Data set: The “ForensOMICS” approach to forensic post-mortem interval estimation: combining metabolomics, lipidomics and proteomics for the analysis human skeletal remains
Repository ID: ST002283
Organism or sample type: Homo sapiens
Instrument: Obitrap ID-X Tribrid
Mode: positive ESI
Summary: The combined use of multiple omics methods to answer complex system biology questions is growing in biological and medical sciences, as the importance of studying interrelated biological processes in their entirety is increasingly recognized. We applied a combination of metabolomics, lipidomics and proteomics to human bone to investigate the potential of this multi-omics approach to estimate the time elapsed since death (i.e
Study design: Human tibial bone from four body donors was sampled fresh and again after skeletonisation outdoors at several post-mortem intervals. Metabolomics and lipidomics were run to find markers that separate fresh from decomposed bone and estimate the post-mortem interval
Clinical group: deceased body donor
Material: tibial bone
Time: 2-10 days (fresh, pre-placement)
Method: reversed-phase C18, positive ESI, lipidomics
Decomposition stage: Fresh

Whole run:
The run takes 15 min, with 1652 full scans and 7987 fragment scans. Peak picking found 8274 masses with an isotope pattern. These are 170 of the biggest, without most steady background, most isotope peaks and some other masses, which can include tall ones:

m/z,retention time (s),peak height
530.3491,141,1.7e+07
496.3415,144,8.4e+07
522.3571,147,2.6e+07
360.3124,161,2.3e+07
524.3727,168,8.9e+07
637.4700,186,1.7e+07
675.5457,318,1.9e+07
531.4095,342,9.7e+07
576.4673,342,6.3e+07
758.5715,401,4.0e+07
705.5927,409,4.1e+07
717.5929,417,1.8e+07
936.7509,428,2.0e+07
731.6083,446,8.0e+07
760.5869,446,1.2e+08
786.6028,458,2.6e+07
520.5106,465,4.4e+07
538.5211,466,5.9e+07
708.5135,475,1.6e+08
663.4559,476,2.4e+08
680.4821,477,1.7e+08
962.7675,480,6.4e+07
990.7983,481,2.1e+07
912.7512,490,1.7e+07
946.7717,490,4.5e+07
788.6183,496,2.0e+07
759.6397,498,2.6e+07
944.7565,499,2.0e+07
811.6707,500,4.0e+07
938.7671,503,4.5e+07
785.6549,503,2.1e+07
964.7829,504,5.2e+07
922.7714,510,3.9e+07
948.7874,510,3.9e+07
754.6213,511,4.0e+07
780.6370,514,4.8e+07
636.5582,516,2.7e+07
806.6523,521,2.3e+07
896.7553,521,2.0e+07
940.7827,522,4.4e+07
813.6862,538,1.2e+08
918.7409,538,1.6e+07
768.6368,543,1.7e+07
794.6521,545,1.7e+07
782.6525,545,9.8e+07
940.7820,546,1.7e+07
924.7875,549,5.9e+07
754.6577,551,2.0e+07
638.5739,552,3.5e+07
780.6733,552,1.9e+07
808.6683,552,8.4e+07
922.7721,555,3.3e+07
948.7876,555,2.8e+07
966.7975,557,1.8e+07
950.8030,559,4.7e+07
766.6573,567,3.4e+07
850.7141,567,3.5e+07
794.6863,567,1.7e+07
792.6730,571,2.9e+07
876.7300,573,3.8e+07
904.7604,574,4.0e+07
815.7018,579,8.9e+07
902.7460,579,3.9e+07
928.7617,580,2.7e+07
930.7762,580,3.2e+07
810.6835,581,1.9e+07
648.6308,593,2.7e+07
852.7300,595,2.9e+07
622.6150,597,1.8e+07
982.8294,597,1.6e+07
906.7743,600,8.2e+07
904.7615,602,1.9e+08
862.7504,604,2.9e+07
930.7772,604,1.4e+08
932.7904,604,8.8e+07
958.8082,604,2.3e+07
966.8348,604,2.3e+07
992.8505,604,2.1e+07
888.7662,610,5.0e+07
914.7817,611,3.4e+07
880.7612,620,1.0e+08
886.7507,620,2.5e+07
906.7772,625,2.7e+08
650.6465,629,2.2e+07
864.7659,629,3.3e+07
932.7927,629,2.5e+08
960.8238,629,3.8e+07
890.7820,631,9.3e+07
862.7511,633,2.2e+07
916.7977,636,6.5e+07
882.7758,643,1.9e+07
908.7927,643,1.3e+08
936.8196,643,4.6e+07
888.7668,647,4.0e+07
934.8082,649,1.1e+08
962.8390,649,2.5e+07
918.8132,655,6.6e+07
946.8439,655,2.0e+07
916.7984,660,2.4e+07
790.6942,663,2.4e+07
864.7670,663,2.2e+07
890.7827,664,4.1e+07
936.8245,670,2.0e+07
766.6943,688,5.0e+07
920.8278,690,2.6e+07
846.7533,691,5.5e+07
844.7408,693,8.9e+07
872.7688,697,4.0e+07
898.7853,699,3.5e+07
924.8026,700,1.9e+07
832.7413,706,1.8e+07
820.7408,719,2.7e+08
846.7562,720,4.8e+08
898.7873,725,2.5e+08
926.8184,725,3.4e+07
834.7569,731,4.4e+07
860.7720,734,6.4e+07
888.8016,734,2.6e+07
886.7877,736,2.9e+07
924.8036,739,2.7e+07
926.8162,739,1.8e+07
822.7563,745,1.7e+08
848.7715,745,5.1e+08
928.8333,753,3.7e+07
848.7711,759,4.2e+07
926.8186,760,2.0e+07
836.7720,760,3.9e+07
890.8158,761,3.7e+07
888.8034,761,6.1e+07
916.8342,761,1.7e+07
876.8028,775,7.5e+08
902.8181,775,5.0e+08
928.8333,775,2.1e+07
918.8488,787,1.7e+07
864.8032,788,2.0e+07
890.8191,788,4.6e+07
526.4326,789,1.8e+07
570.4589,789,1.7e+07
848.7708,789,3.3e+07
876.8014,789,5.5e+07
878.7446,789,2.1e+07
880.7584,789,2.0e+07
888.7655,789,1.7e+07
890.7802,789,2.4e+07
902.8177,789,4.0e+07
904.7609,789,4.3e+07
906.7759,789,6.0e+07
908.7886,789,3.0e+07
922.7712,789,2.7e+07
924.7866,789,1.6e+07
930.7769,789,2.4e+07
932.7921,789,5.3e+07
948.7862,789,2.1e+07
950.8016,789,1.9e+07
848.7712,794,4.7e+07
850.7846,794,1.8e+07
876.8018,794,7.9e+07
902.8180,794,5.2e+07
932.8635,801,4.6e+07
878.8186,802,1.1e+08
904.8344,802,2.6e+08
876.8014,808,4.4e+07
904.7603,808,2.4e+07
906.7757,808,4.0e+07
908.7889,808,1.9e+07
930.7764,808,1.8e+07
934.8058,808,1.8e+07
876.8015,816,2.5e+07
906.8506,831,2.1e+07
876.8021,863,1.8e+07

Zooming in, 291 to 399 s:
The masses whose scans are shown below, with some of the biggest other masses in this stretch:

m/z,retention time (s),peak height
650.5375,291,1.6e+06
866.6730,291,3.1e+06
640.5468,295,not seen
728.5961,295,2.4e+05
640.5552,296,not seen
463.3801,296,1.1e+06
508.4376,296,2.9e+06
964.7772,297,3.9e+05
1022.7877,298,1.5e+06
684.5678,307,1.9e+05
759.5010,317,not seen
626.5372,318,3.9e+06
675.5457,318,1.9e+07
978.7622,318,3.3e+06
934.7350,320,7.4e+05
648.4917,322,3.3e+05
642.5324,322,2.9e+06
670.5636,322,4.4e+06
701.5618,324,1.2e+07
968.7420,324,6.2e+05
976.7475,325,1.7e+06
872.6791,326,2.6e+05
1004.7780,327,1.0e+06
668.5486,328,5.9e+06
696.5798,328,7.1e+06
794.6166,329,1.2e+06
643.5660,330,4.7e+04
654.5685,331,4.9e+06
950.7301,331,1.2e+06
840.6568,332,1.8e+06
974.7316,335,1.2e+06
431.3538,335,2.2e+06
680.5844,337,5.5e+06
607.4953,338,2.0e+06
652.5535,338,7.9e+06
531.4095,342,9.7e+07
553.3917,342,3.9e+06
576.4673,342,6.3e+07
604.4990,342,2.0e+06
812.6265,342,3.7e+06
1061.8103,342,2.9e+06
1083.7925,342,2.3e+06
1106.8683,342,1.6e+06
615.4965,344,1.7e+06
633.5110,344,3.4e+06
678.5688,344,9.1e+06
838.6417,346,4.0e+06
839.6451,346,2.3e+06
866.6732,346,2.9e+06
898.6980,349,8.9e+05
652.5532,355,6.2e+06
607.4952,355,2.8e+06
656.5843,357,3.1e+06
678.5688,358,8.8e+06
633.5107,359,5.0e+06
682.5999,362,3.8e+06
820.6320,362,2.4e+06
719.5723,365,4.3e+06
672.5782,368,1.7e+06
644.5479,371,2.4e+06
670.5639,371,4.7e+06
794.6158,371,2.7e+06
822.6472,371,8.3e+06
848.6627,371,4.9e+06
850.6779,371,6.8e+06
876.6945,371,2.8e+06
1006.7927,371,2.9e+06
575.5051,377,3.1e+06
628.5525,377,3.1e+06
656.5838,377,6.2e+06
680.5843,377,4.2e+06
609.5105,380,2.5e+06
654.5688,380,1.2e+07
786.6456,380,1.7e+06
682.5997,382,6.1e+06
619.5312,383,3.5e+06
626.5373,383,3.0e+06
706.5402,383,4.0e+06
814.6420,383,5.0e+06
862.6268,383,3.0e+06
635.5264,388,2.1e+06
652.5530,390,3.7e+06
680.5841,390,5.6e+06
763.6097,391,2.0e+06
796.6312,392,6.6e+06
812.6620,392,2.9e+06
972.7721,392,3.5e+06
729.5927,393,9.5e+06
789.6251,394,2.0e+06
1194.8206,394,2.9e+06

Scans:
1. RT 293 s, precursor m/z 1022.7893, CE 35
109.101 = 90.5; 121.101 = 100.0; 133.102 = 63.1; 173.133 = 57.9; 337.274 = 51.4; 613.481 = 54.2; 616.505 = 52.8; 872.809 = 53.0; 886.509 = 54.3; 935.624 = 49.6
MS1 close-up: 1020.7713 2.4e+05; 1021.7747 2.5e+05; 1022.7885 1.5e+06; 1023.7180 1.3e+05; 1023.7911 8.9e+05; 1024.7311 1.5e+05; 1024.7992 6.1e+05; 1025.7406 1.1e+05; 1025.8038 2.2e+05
Best ion formula, uncertain: C59H108NO12+. (p = 0.59).
Peak formulas, by exact mass: 109.101 C8H13+; 133.102 C10H13+; 173.133 C13H17+; 337.274 C21H37O3+; 613.481 C39H65O5+; 616.505 C39H68O5+•; 872.809 C56H106NO5+

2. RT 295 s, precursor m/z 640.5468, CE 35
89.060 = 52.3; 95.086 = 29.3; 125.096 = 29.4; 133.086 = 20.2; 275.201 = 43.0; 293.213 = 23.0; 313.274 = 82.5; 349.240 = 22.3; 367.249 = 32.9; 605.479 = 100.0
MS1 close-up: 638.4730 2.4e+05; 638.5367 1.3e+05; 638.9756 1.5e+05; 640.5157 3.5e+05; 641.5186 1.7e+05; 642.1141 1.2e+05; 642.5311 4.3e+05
Fragments with one fitting formula: 133.086 C6H13O3+, 125.096 C8H13O+, 95.086 C7H11+, 89.060 C4H9O2+. Possible markers: 133.086 (polyethylene glycol unit), 89.060 (polyethylene glycol unit).

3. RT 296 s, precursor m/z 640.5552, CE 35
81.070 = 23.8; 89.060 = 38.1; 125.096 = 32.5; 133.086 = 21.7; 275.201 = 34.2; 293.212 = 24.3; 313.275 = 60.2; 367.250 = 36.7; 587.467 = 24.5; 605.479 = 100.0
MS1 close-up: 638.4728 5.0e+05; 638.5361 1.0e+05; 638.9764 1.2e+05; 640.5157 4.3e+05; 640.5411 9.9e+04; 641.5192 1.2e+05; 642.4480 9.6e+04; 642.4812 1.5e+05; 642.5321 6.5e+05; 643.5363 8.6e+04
Fragments with one fitting formula: 133.086 C6H13O3+, 125.096 C8H13O+, 89.060 C4H9O2+, 81.070 C6H9+. Possible markers: 133.086 (polyethylene glycol unit), 89.060 (polyethylene glycol unit).

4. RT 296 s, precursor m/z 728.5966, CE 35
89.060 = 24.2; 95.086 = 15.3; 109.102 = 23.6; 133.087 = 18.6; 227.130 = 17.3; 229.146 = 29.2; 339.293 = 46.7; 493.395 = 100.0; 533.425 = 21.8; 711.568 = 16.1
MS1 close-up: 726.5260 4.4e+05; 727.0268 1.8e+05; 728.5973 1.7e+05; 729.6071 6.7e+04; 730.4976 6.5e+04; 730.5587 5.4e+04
Precursor loses NH3 to 711.568. Fragments with one fitting formula: 95.086 C7H11+, 89.060 C4H9O2+. Possible markers: 89.060 (polyethylene glycol unit).

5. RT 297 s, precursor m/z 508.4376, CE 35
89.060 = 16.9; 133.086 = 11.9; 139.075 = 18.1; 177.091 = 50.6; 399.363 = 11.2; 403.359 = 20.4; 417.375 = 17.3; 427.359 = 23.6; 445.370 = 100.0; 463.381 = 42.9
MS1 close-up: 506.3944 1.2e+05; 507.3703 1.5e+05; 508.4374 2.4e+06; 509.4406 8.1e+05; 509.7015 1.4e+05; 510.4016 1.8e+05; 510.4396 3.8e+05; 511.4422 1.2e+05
Best ion formula, uncertain: C31H58NO4+. (p = 0.51).
Peak formulas, by exact mass: 139.075 C8H11O2+; 177.091 C11H13O2+; 399.363 C28H47O+; 403.359 C27H47O2+; 417.375 C28H49O2+ loss of C3H9NO2; 427.359 C29H47O2+; 445.370 C29H49O3+; 463.381 C29H51O4+ loss of C2H7N

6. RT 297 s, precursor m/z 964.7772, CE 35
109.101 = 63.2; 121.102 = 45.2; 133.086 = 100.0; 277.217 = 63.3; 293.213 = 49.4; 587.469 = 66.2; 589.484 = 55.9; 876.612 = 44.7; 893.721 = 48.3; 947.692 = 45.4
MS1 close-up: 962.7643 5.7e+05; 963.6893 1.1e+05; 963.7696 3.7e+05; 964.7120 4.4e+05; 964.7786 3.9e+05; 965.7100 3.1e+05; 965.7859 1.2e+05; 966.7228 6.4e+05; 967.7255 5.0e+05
Fragments with one fitting formula: 133.086 C6H13O3+, 109.101 C8H13+. Possible markers: 133.086 (polyethylene glycol unit). The spectrum may be mixed.

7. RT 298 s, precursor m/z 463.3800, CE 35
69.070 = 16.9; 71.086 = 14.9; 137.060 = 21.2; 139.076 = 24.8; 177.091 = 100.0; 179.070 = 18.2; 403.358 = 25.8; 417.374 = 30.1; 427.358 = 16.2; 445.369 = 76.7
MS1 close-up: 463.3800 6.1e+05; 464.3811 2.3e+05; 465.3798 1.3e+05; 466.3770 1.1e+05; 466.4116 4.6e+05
Elutes with scan 5, whose fragments include this mass, so it may be a piece broken off in the ion source. From this scan alone: The ion is C29H51O4+. (p = 0.94).
Peak formulas, by exact mass: 69.070 C5H9+; 71.086 C5H11+; 137.060 C8H9O2+; 139.076 C8H11O2+; 177.091 C11H13O2+; 179.070 C10H11O3+; 403.358 C27H47O2+ loss of C2H4O2; 417.374 C28H49O2+ loss of CH2O2; 427.358 C29H47O2+ loss of 2 H2O; 445.369 C29H49O3+ loss of H2O

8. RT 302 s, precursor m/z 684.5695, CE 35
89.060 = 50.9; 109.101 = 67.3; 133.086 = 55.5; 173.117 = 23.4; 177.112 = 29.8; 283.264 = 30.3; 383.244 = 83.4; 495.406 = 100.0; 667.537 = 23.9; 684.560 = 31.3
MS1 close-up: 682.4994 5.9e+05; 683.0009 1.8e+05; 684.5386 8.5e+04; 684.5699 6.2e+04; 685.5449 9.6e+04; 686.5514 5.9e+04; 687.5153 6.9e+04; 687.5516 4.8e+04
Fragments with one fitting formula: 173.117 C9H17O3+, 133.086 C6H13O3+, 109.101 C8H13+, 89.060 C4H9O2+. Possible markers: 133.086 (polyethylene glycol unit), 89.060 (polyethylene glycol unit). The spectrum may be mixed.

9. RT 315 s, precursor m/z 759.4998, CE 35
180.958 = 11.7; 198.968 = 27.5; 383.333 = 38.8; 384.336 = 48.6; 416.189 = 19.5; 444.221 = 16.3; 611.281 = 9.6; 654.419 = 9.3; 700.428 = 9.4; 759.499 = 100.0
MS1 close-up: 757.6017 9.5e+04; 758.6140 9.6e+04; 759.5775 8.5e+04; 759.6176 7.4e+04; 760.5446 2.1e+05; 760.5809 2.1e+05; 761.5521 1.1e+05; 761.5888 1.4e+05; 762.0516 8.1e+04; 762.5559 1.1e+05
No confident match or formula.

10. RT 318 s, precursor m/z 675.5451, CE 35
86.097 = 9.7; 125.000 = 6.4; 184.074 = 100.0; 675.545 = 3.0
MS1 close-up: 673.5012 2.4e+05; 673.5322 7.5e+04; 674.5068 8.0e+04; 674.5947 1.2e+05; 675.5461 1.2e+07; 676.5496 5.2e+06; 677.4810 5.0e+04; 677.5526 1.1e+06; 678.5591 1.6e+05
C37H76N2O6P+; most likely C37H75N2O6P as [M+H]+. No structure assigned. (p = 0.96).
Peak formulas, by exact mass: 86.097 C5H12N+; 125.000 C2H6O4P+; 184.074 C5H15NO4P+; 675.545 C37H76N2O6P+ precursor

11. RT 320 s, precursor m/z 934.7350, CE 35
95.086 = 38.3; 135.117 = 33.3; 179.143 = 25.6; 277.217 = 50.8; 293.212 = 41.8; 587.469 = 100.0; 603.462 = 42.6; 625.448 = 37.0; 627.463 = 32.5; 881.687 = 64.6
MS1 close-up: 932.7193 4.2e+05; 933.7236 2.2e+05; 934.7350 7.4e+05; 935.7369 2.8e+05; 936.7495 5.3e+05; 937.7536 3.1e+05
Best ion formula, uncertain: C55H100NO10+. (p = 0.76).
Peak formulas, by exact mass: 95.086 C7H11+; 179.143 C12H19O+; 277.217 C18H29O2+; 293.212 C18H29O3+; 587.469 C37H63O5+; 603.462 C37H63O6+; 881.687 C55H93O8+ loss of 2 H2O + NH3

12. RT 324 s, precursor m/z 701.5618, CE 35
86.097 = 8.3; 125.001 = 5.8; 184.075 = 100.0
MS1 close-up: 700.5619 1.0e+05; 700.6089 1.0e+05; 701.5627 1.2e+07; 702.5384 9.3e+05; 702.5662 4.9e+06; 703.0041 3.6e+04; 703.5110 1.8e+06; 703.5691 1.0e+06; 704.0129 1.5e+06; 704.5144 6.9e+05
Lipid SM 34:2;O2 (C39H77N2O6P, [M+H]+); chains and positions are not fixed. (p = 0.97).
Peak formulas, by exact mass: 86.097 C5H12N+; 184.075 C12H10NO+

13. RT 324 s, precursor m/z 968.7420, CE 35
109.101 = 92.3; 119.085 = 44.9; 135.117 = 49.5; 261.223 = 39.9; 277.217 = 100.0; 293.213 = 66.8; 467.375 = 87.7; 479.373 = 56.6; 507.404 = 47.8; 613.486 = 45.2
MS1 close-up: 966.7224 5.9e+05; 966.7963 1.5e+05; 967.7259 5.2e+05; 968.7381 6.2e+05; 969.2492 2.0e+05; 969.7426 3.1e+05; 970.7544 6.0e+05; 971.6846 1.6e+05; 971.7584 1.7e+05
Fragments with one fitting formula: 119.085 C9H11+, 109.101 C8H13+.

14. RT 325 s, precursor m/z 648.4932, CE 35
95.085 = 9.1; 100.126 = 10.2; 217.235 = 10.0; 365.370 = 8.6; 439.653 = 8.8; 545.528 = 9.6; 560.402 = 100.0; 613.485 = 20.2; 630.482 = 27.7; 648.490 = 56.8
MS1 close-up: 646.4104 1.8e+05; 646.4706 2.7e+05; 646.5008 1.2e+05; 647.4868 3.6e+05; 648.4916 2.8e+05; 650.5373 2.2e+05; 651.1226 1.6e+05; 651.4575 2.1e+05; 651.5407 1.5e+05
Precursor loses H2O to 630.482. Fragments with one fitting formula: 95.085 C7H11+.

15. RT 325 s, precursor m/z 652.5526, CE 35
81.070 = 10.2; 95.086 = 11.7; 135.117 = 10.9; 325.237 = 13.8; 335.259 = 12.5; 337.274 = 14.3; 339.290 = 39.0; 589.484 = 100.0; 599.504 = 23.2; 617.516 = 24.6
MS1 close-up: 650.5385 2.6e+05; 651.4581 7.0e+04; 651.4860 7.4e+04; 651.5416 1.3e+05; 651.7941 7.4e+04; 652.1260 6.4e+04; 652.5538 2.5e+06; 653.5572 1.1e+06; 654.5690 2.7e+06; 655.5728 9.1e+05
Best ion formula, uncertain: C39H74NO6+.
Peak formulas, by exact mass: 81.070 C6H9+; 95.086 C7H11+; 325.237 C19H33O4+; 335.259 C21H35O3+; 337.274 C21H37O3+; 339.290 C21H39O3+; 589.484 C37H65O5+; 599.504 C39H67O4+ loss of 2 H2O + NH3; 617.516 C39H69O5+ loss of H2O + NH3

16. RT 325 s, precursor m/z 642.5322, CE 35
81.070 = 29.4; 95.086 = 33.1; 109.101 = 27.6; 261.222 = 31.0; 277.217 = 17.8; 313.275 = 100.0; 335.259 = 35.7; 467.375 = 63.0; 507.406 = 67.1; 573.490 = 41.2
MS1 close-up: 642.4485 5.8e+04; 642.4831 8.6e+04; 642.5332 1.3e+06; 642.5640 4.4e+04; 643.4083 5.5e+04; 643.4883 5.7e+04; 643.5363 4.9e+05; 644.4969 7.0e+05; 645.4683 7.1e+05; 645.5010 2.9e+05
Best ion formula, uncertain: C37H72NO7+. (p = 0.76).
Peak formulas, by exact mass: 81.070 C6H9+; 95.086 C7H11+; 109.101 C8H13+; 261.222 C18H29O+; 277.217 C18H29O2+; 313.275 C19H37O3+; 335.259 C21H35O3+; 467.375 C28H51O5+

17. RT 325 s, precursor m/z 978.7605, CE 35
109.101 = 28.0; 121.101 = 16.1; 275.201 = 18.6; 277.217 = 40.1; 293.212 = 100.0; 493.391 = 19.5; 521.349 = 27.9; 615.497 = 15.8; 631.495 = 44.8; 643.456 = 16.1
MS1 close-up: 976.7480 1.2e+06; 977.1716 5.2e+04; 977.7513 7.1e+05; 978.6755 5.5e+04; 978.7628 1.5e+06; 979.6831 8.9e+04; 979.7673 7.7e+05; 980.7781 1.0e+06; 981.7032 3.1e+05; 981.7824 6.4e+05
Fragments with one fitting formula: 109.101 C8H13+.

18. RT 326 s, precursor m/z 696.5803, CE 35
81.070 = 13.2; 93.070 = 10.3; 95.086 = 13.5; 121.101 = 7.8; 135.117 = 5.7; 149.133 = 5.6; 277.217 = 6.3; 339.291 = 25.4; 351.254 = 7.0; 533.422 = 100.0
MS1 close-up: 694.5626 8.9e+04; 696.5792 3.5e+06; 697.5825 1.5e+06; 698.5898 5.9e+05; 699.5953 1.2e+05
Best ion formula, uncertain: C41H78NO7+. A better scan would help confirm this. Much of the strong signal is not assigned to this ion.

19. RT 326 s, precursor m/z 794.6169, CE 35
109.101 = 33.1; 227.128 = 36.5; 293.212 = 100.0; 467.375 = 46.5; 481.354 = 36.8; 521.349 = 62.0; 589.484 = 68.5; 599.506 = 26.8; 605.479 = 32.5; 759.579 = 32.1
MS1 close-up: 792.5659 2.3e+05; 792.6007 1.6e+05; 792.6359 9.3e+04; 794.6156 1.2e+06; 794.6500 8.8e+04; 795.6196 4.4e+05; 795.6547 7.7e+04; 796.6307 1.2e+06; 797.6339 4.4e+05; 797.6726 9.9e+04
Best ion formula, uncertain: C46H84NO9+.
Peak formulas, by exact mass: 109.101 C8H13+; 227.128 C12H19O4+; 293.212 C18H29O3+; 467.375 C28H51O5+; 481.354 C28H49O6+; 521.349 C30H49O7+; 589.484 C37H65O5+; 599.506 C39H67O4+; 605.479 C37H65O6+; 759.579 C46H79O8+ loss of H2O + NH3

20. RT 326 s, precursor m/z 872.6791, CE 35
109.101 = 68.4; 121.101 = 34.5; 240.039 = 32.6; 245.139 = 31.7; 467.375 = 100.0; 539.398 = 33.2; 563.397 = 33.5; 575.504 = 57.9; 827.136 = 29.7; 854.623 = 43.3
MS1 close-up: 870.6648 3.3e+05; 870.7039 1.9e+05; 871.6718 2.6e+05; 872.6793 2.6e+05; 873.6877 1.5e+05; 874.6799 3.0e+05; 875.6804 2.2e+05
Fragments with one fitting formula: 109.101 C8H13+.

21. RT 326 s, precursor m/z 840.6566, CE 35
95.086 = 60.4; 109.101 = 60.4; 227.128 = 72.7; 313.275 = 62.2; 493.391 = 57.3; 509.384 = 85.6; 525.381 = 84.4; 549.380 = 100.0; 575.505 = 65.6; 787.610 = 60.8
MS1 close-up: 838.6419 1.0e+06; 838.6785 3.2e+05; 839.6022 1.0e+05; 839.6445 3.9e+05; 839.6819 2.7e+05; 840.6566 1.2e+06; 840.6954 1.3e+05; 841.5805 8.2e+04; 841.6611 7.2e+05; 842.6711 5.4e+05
Fragments with one fitting formula: 109.101 C8H13+, 95.086 C7H11+.

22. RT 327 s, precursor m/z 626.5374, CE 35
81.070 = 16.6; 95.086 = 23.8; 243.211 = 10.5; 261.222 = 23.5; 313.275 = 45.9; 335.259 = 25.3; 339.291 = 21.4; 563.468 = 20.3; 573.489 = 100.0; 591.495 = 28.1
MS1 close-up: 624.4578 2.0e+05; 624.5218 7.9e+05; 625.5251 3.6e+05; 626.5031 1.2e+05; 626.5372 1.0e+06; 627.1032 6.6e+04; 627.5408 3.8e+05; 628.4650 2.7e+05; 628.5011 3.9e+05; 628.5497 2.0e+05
C37H72NO6+; most likely C37H68O6 as [M+NH4]+. No structure assigned. (p = 0.96).
Peak formulas, by exact mass: 81.070 C6H9+; 95.086 C7H11+; 243.211 C18H27+; 261.222 C18H29O+; 313.275 C19H37O3+; 335.259 C21H35O3+; 339.291 C21H39O3+; 563.468 C35H63O5+; 573.489 C37H65O4+ loss of 2 H2O + NH3

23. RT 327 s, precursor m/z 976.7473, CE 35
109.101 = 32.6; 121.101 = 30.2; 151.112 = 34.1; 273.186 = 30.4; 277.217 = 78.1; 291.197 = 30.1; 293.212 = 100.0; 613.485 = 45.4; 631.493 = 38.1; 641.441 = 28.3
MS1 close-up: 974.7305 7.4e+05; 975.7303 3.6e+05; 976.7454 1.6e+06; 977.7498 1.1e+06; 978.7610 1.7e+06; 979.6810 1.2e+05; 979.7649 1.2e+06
Fragments with one fitting formula: 151.112 C10H15O+, 109.101 C8H13+.

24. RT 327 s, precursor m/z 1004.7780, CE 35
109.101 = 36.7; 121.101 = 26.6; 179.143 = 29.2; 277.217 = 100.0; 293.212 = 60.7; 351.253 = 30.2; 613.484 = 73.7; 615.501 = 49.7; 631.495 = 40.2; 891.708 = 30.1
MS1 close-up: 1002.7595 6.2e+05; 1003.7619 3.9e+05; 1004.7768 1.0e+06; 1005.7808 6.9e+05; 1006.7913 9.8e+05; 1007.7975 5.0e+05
Fragments with one fitting formula: 109.101 C8H13+.

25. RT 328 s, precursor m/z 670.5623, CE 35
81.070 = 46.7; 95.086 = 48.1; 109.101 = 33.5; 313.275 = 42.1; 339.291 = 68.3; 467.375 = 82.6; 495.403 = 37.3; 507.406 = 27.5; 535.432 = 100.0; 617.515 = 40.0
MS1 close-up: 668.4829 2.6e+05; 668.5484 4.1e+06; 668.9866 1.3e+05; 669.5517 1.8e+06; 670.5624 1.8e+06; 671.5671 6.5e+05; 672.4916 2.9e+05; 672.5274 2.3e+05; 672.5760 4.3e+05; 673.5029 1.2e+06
Best ion formula, uncertain: C39H76NO7+. A better scan would help confirm this. (p = 0.86).
Peak formulas, by exact mass: 81.070 C6H9+; 95.086 C7H11+; 109.101 C8H13+; 313.275 C19H37O3+; 339.291 C21H39O3+; 467.375 C28H51O5+; 495.403 C30H55O5+; 617.515 C39H69O5+ loss of 2 H2O + NH3

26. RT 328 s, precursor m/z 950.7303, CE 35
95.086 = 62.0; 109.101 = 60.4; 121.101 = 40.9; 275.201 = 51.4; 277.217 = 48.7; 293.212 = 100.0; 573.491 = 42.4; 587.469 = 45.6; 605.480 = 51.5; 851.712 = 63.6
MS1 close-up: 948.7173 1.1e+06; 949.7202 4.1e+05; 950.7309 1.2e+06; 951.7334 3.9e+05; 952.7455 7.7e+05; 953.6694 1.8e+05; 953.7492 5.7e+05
Fragments with one fitting formula: 109.101 C8H13+, 95.086 C7H11+.

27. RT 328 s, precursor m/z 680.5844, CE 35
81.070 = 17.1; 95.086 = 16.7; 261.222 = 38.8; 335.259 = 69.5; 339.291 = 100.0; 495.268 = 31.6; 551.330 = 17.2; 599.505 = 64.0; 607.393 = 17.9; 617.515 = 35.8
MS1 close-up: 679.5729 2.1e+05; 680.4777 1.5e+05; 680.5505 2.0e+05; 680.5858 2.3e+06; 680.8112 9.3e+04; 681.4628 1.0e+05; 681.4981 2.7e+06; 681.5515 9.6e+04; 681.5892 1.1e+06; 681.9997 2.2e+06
C41H78NO6+; most likely C41H74O6 as [M+NH4]+. No structure assigned. (p = 0.80).
Peak formulas, by exact mass: 81.070 C6H9+; 95.086 C7H11+; 261.222 C18H29O+; 335.259 C21H35O3+; 339.291 C21H39O3+; 599.505 C39H67O4+; 617.515 C39H69O5+

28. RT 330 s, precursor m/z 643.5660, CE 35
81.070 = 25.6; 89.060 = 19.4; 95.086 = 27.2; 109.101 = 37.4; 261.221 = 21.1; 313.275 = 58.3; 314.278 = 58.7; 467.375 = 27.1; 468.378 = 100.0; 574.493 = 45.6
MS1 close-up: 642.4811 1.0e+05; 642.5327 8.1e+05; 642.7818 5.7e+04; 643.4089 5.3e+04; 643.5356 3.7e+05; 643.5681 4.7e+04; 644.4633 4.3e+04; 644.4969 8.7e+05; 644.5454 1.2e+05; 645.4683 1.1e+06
Best ion formula, uncertain: C42H75O4+. The spectrum may be mixed.

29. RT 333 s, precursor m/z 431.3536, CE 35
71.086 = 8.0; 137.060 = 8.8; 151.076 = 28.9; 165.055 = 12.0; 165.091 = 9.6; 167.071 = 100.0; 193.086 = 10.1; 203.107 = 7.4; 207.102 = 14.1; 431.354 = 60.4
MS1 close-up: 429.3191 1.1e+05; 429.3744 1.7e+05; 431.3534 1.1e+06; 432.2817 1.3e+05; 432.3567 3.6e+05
The ion is C28H47O3+. (p = 0.99).
Peak formulas, by exact mass: 71.086 C5H11+; 137.060 C8H9O2+; 151.076 C9H11O2+; 165.055 C9H9O3+; 165.091 C10H13O2+; 167.071 C9H11O3+; 193.086 C11H13O3+; 203.107 C13H15O2+; 207.102 C12H15O3+; 431.354 C28H47O3+ precursor

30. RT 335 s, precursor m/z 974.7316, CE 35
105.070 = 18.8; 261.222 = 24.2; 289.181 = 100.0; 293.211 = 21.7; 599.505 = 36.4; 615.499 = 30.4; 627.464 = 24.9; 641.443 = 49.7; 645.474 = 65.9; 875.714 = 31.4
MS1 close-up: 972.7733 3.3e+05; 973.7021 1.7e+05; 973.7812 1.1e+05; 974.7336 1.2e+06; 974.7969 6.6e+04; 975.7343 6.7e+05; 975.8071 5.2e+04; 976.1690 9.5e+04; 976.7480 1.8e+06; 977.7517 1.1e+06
Fragments with one fitting formula: 105.070 C8H9+.

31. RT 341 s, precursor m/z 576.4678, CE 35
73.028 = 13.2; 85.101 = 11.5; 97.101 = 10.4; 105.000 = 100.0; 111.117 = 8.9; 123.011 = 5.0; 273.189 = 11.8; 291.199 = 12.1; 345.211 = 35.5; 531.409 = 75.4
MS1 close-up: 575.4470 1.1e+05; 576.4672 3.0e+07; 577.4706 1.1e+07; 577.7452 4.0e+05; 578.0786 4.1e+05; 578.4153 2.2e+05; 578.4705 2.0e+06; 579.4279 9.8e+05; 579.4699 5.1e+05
C32H66NO5S+; most likely C32H62O5S as [M+NH4]+. No structure assigned. (p = 0.95).
Peak formulas, by exact mass: 73.028 C3H5O2+; 85.101 C6H13+; 97.101 C7H13+; 105.000 C3H5O2S+; 111.117 C8H15+; 123.011 C3H7O3S+; 273.189 C15H29O2S+; 291.199 C15H31O3S+; 531.409 C30H59O5S+ loss of C2H7N

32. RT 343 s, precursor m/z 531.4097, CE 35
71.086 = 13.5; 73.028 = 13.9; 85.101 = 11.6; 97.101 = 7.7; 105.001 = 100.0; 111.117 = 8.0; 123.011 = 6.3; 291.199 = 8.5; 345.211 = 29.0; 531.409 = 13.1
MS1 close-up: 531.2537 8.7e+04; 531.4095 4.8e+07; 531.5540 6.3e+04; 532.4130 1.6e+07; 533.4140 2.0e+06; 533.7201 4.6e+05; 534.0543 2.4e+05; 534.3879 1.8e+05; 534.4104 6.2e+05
Elutes with scan 31, which has this ion among its fragments, so it may be a piece formed before the scan. Without that clue: The ion is C30H59O5S+. (p = 1.00). Class: Carboxylic acids and derivatives.
Peak formulas, by exact mass: 71.086 C5H11+; 73.028 C3H5O2+; 85.101 C6H13+; 97.101 C7H13+; 105.001 C3H5O2S+; 111.117 C8H15+; 123.011 C3H7O3S+; 291.199 C15H31O3S+; 345.211 C18H33O4S+; 531.409 C30H59O5S+ precursor

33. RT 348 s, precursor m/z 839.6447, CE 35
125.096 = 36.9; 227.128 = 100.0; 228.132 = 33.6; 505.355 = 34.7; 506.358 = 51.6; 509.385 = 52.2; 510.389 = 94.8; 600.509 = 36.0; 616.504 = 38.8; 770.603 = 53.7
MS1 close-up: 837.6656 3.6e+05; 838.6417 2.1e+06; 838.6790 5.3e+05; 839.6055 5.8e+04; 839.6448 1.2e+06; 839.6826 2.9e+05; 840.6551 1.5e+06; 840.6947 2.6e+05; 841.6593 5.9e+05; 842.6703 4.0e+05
Fragments with one fitting formula: 125.096 C8H13O+.

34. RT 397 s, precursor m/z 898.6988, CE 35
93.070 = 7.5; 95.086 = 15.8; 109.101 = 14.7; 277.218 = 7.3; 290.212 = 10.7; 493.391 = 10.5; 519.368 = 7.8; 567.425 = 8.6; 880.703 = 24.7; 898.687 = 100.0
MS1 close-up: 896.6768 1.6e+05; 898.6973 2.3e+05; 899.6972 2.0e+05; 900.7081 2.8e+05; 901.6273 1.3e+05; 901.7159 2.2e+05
Fragments with one fitting formula: 109.101 C8H13+, 95.086 C7H11+, 93.070 C7H9+.

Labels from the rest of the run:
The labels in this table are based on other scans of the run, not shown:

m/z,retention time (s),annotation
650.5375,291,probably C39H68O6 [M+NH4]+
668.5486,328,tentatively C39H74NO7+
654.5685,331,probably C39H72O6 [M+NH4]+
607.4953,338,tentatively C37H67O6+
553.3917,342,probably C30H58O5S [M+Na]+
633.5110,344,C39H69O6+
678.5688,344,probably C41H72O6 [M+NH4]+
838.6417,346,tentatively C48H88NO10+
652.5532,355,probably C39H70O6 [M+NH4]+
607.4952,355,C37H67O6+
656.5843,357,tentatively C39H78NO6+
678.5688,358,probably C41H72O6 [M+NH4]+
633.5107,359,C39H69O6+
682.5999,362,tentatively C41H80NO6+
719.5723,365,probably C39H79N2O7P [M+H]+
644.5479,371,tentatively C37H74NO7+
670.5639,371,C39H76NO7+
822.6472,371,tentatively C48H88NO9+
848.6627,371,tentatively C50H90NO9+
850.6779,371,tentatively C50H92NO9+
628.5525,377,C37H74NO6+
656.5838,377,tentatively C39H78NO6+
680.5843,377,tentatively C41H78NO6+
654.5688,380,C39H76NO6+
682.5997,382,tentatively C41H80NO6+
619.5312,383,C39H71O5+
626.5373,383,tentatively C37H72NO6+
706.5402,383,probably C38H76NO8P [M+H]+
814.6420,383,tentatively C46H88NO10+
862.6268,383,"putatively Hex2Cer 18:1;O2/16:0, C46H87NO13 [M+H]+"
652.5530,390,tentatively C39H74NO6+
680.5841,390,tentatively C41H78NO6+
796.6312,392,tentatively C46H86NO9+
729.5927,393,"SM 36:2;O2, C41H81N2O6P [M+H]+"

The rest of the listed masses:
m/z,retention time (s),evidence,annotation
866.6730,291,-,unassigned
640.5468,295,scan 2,unassigned
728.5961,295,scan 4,unassigned
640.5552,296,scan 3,unassigned
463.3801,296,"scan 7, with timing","C29H51O4+, probably an in-source fragment of the molecule that gives 508.4376 (tentatively C31H58NO4+)"
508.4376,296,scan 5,tentatively C31H58NO4+
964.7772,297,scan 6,unassigned
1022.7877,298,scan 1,tentatively C59H108NO12+
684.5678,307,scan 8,unassigned
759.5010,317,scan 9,unassigned
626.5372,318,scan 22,probably C37H68O6 [M+NH4]+
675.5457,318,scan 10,probably C37H75N2O6P [M+H]+
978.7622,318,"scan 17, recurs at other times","unassigned (perhaps background, or a peak's tail)"
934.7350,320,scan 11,tentatively C55H100NO10+
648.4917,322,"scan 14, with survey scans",probably an isotope peak of 647.4877
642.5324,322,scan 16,tentatively C37H72NO7+
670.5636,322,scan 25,tentatively C39H76NO7+
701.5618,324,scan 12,"SM 34:2;O2, C39H77N2O6P [M+H]+"
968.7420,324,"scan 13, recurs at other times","unassigned (perhaps background, or a peak's tail)"
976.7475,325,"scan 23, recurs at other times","unassigned (perhaps background, or a peak's tail)"
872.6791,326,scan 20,unassigned
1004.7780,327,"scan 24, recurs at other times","unassigned (perhaps background, or a peak's tail)"
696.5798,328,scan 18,tentatively C41H78NO7+ (the spectrum may be mixed)
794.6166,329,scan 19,tentatively C46H84NO9+
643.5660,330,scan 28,tentatively C42H75O4+ (the spectrum may be mixed)
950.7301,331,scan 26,unassigned
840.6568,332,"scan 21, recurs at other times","unassigned (perhaps background, or a peak's tail)"
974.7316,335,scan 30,unassigned
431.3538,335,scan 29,C28H47O3+
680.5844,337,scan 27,probably C41H74O6 [M+NH4]+
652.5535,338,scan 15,tentatively C39H74NO6+
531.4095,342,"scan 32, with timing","C30H59O5S+, probably an in-source fragment of the molecule that gives 576.4673 (C32H62O5S)"
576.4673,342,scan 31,probably C32H62O5S [M+NH4]+
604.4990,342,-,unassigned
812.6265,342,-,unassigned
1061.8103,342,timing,probably [2M+H]+ of the molecule that gives 553.3917 (C30H58O5S)
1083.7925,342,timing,probably [2M+Na]+ of the molecule that gives 553.3917 (C30H58O5S)
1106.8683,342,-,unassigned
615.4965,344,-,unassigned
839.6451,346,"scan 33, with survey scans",probably an isotope peak of 838.6417
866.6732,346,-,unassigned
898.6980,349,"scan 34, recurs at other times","unassigned (perhaps background, or a peak's tail)"
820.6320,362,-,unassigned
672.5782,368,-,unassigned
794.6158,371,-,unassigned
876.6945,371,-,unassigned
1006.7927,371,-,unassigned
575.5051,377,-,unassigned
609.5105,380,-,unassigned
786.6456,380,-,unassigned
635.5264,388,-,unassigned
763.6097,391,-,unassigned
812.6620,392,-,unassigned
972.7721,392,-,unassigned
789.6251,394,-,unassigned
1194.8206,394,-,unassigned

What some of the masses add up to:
- At 342 s, 2 masses probably come from one molecule, C32H62O5S: 576.4673 [M+NH4]+ and 531.4095 fragment.
- At 342 s, 3 masses probably come from one molecule, C30H58O5S: 553.3917 [M+Na]+, 1061.8103 [2M+H]+ and 1083.7925 [2M+Na]+.